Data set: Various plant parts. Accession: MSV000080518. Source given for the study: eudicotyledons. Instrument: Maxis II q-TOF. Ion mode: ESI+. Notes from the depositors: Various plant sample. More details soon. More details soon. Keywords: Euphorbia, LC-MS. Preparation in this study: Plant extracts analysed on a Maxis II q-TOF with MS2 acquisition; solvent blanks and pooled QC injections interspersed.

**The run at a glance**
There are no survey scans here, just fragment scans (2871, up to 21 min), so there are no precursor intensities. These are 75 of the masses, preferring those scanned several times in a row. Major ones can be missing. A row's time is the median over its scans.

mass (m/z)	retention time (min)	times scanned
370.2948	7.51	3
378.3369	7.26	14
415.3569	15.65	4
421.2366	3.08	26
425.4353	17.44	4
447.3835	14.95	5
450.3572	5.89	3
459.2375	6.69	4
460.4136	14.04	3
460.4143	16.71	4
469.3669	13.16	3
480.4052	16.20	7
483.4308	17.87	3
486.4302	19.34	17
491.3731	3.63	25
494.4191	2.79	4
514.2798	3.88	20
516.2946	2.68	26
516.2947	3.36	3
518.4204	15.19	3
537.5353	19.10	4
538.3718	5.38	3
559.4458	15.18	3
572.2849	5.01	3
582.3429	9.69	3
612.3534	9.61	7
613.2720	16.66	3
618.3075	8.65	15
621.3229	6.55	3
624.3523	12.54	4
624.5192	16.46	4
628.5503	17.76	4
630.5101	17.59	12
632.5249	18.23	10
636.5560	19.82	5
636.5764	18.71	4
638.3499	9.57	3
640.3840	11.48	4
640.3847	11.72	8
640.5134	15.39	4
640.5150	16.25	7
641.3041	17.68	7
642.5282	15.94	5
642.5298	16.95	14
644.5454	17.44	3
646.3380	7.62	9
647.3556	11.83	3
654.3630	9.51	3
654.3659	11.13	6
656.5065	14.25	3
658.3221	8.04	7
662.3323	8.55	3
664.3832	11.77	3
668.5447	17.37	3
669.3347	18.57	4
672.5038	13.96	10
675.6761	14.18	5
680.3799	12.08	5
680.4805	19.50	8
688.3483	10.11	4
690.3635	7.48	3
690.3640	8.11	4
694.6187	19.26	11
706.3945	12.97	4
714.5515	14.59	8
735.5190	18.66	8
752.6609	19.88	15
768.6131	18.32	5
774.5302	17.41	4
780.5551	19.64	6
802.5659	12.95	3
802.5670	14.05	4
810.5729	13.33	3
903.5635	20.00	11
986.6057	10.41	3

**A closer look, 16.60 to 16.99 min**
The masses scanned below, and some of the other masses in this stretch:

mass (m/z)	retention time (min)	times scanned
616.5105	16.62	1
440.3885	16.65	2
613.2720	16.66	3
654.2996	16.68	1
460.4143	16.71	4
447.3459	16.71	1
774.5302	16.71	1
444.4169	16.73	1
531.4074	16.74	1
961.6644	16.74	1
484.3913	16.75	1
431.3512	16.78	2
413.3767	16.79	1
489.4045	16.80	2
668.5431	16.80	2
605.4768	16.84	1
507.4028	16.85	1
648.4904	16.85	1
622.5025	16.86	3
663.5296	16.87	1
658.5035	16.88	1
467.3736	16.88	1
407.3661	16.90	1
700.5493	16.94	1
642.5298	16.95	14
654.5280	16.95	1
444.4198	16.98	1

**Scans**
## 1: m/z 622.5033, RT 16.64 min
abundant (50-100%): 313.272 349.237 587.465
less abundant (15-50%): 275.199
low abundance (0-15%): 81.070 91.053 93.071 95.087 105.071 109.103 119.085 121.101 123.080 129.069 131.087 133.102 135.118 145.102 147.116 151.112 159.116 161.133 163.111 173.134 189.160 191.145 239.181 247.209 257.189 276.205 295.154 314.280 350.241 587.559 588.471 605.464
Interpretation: Best ion formula, uncertain: C37H68NO6+.
Annotated peaks:
- 81.070 = C6H9+
- 93.071 = C7H9+
- 105.071 = C8H9+
- 119.085 = C9H11+
- 159.116 = C12H15+
- 257.189 = C18H25O+
- 275.199 = C18H27O2+
- 313.272 = C19H37O3+
- 349.237 = C21H33O4+
- 587.465 = C37H63O5+ (loss of H2O + NH3)

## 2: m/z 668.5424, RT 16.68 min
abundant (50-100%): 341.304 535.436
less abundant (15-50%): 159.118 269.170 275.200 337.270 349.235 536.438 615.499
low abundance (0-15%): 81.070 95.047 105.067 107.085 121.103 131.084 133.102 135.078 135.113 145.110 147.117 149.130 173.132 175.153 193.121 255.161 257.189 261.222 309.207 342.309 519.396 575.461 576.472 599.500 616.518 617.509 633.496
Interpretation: Best ion formula, uncertain: C39H74NO7+.
Annotated peaks:
- 81.070 = C6H9+
- 107.085 = C8H11+
- 131.084 = C10H11+
- 147.117 = C11H15+
- 173.132 = C13H17+
- 193.121 = C12H17O2+
- 255.161 = C17H21NO+•
- 257.189 = C18H25O+
- 261.222 = C18H29O+
- 275.200 = C18H27O2+
- 309.207 = C18H29O4+
- 337.270 = C21H37O3+
- 341.304 = C21H41O3+
- 349.235 = C21H33O4+
- 575.461 = C36H63O5+
- 576.472 = C36H64O5+•
- 615.499 = C39H67O5+ (loss of 2 H2O + NH3)

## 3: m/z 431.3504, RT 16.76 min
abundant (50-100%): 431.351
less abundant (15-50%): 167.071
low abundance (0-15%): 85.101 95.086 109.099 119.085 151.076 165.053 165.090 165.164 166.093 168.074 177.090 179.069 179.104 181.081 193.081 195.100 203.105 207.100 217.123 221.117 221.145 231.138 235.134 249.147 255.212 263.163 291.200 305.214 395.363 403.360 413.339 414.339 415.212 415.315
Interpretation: C28H47O3+; most likely C28H46O3 as [M+H]+. No structure assigned.
Possible structures for C28H46O3 [M+H]+ (probability):
- CC(=CCC1=C(O)C(C)=C(C)C(=O)C1=O)CCCC(C)CCCC(C)CCCC(C)C: 25%
- CC1=C(C)C2=C(CCC(C)(CCCC(C)CCCC(C)CCCC(C)C)O2)C(=O)C1=O: 19%
- 2-hexadecyl-2,7,8-trimethyl-3,4-dihydrochromene-5,6-dione, CCCCCCCCCCCCCCCCC1(C)CCC2=C(O1)C(C)=C(C)C(=O)C2=O: 3%
- not listed: 53%
Annotated peaks:
- 85.101 = C6H13+
- 119.085 = C9H11+
- 165.053 = C9H9O3+
- 165.090 = C10H13O2+
- 167.071 = C9H11O3+
- 177.090 = C11H13O2+
- 179.069 = C10H11O3+
- 203.105 = C13H15O2+
- 207.100 = C12H15O3+
- 221.117 = C13H17O3+
- 231.138 = C15H19O2+
- 249.147 = C15H21O3+
- 413.339 = C28H45O2+ (loss of H2O)
- 431.351 = C28H47O3+ precursor

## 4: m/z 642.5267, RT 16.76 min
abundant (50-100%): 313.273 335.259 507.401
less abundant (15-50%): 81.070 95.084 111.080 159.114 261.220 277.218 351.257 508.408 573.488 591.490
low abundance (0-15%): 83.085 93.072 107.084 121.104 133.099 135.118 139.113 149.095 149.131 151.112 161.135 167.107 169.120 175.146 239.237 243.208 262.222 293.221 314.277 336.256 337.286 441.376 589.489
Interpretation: Best ion formula, uncertain: C37H72NO7+. A better scan would help confirm this.

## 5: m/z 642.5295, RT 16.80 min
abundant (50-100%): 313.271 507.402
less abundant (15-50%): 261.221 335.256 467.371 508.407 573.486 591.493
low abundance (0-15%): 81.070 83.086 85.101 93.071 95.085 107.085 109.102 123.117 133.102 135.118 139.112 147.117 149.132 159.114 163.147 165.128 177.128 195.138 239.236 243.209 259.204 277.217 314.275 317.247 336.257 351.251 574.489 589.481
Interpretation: Best ion formula, uncertain: C37H72NO7+.
Annotated peaks:
- 81.070 = C6H9+
- 83.086 = C6H11+
- 85.101 = C6H13+
- 95.085 = C7H11+
- 107.085 = C8H11+
- 109.102 = C8H13+
- 123.117 = C9H15+
- 139.112 = C9H15O+
- 147.117 = C11H15+
- 149.132 = C11H17+
- 163.147 = C12H19+
- 165.128 = C11H17O+
- 177.128 = C12H17O+
- 195.138 = C12H19O2+
- 239.236 = C16H31O+
- 243.209 = C18H27+
- 259.204 = C18H27O+
- 261.221 = C18H29O+
- 313.271 = C19H37O3+
- 317.247 = C21H33O2+
- 335.256 = C21H35O3+
- 351.251 = C21H35O4+
- 467.371 = C28H51O5+
- 589.481 = C37H65O5+ (loss of 2 H2O + NH3)

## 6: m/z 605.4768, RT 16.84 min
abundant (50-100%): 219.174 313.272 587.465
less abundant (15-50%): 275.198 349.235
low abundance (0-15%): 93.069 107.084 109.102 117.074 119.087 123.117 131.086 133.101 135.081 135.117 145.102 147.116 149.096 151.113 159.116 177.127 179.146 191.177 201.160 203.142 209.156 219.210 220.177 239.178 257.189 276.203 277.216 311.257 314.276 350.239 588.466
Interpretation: Best ion formula, uncertain: C37H65O6+.
Annotated peaks:
- 107.084 = C8H11+
- 123.117 = C9H15+
- 135.117 = C10H15+
- 147.116 = C11H15+
- 159.116 = C12H15+
- 219.174 = C15H23O+
- 275.198 = C18H27O2+
- 313.272 = C19H37O3+
- 349.235 = C21H33O4+
- 587.465 = C37H63O5+ (loss of H2O)

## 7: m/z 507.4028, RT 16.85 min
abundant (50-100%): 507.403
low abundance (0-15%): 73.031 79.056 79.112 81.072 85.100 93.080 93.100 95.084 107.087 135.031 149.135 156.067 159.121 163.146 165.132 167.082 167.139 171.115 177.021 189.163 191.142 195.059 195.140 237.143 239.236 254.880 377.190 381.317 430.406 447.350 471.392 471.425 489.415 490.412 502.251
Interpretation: Best ion formula, uncertain: C31H55O5+. A better scan would help confirm this.

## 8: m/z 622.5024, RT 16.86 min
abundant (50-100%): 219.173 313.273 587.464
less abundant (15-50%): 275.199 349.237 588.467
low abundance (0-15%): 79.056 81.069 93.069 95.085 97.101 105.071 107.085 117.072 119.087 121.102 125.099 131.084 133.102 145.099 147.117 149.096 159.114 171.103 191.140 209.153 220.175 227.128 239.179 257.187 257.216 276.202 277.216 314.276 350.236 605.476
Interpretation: Best ion formula, uncertain: C37H68NO6+.
Annotated peaks:
- 81.069 = C6H9+
- 107.085 = C8H11+
- 149.096 = C10H13O+
- 219.173 = C15H23O+
- 275.199 = C18H27O2+
- 313.273 = C19H37O3+
- 349.237 = C21H33O4+
- 587.464 = C37H63O5+ (loss of H2O + NH3)

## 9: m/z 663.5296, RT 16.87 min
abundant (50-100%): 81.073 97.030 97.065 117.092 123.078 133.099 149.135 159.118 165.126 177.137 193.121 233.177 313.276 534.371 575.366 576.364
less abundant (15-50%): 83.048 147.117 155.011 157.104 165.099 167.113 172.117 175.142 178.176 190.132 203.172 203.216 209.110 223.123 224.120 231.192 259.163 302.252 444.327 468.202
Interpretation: Composition C39H71N2O6+; not identified further. Another ion of the same compound would help confirm this.

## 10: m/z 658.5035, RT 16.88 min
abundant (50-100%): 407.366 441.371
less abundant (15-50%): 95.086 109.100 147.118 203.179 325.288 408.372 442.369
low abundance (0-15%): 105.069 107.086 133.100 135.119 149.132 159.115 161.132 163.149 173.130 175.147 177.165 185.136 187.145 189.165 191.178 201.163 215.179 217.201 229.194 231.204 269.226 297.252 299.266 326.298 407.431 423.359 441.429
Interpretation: C40H68NO6+; most likely C40H64O6 as [M+NH4]+. No structure assigned.
Annotated peaks:
- 105.069 = C8H9+
- 107.086 = C8H11+
- 109.100 = C8H13+
- 149.132 = C11H17+
- 161.132 = C12H17+
- 175.147 = C13H19+
- 191.178 = C14H23+
- 201.163 = C15H21+
- 203.179 = C15H23+
- 215.179 = C16H23+
- 229.194 = C17H25+
- 269.226 = C20H29+
- 325.288 = C24H37+
- 407.366 = C30H47+
- 408.372 = C30H48+•
- 423.359 = C30H47O+
- 441.371 = C30H49O2+
- 441.429 = C28H57O3+

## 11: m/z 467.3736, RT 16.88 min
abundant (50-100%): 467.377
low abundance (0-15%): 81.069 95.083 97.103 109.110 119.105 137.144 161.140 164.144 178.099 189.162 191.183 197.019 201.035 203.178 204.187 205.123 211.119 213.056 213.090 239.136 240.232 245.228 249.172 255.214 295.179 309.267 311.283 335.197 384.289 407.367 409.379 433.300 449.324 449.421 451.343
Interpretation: Small ions: 161.140 C6H17N4O+, 81.069 C6H9+.

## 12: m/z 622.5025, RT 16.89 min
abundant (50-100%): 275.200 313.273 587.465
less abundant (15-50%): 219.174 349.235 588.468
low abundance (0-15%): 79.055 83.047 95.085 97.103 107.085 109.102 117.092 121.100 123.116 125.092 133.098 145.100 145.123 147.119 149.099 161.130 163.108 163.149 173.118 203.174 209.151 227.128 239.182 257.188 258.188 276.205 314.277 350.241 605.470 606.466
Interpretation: Best ion formula, uncertain: C37H68NO6+.
Annotated peaks:
- 79.055 = C6H7+
- 107.085 = C8H11+
- 109.102 = C8H13+
- 145.123 = C8H17O2+
- 219.174 = C15H23O+
- 227.128 = C12H19O4+
- 257.188 = C18H25O+
- 275.200 = C18H27O2+
- 313.273 = C19H37O3+
- 349.235 = C21H33O4+
- 587.465 = C37H63O5+ (loss of H2O + NH3)

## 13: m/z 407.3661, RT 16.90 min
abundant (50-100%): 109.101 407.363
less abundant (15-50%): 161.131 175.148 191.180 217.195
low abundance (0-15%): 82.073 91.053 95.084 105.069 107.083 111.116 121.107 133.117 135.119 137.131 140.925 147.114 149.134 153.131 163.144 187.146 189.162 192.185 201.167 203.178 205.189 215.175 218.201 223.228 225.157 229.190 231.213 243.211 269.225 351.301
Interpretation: C30H47+; most likely C30H50O2 as [M+H-2H2O]+. No structure assigned. A better scan would help confirm this.
Annotated peaks:
- 105.069 = C8H9+
- 109.101 = C8H13+
- 111.116 = C8H15+
- 161.131 = C12H17+
- 175.148 = C13H19+
- 189.162 = C14H21+
- 191.180 = C14H23+
- 203.178 = C15H23+
- 217.195 = C16H25+
- 243.211 = C18H27+
- 351.301 = C26H39+ (loss of C4H8)
- 407.363 = C30H47+ precursor

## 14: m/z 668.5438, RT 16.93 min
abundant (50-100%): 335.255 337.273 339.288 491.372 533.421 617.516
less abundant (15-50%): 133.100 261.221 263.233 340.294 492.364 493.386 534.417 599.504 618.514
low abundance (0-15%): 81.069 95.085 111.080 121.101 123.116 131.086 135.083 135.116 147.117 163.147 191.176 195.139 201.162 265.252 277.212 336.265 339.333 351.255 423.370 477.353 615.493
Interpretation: Best ion formula, uncertain: C39H74NO7+.
Annotated peaks:
- 81.069 = C6H9+
- 95.085 = C7H11+
- 111.080 = C7H11O+
- 123.116 = C9H15+
- 135.116 = C10H15+
- 147.117 = C11H15+
- 163.147 = C12H19+
- 261.221 = C18H29O+
- 265.252 = C18H33O+
- 335.255 = C21H35O3+
- 337.273 = C21H37O3+
- 339.288 = C21H39O3+
- 493.386 = C30H53O5+
- 615.493 = C39H67O5+ (loss of 2 H2O + NH3)

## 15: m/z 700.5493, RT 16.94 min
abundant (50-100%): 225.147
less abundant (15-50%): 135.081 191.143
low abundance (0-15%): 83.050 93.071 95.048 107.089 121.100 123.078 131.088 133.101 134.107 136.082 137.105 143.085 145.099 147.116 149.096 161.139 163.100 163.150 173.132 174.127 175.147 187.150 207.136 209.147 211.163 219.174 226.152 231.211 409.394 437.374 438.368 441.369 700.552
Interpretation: Best ion formula, uncertain: C43H74NO6+.
Annotated peaks:
- 135.081 = C9H11O+
- 147.116 = C11H15+
- 149.096 = C10H13O+
- 173.132 = C13H17+
- 191.143 = C13H19O+
- 225.147 = C13H21O3+
- 437.374 = C31H49O+
- 441.369 = C30H49O2+
- 700.552 = C43H74NO6+ precursor

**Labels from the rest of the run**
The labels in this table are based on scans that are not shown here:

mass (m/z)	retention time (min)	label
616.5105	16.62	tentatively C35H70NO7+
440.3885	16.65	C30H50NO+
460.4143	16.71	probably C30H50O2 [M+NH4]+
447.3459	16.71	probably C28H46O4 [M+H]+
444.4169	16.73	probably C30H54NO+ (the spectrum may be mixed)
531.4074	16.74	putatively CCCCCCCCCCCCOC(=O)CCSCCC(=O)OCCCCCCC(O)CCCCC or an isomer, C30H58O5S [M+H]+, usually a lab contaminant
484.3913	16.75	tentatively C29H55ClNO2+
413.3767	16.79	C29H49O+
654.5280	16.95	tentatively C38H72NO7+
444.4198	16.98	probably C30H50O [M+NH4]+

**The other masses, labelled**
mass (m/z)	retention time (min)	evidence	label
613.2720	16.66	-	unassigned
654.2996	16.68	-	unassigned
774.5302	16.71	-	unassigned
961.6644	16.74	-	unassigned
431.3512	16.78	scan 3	probably C28H46O3 [M+H]+
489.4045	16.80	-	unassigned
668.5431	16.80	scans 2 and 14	tentatively C39H74NO7+
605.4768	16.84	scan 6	tentatively C37H65O6+
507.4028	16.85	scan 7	tentatively C31H55O5+
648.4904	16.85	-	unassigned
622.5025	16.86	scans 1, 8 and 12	tentatively C37H68NO6+
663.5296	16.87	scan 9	probably C39H71N2O6+
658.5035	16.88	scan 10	probably C40H64O6 [M+NH4]+
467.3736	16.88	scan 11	unassigned
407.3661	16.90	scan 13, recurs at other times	probably C30H50O2 [M+H-2H2O]+ (perhaps background, or a peak's tail)
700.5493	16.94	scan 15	tentatively C43H74NO6+
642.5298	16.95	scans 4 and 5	tentatively C37H72NO7+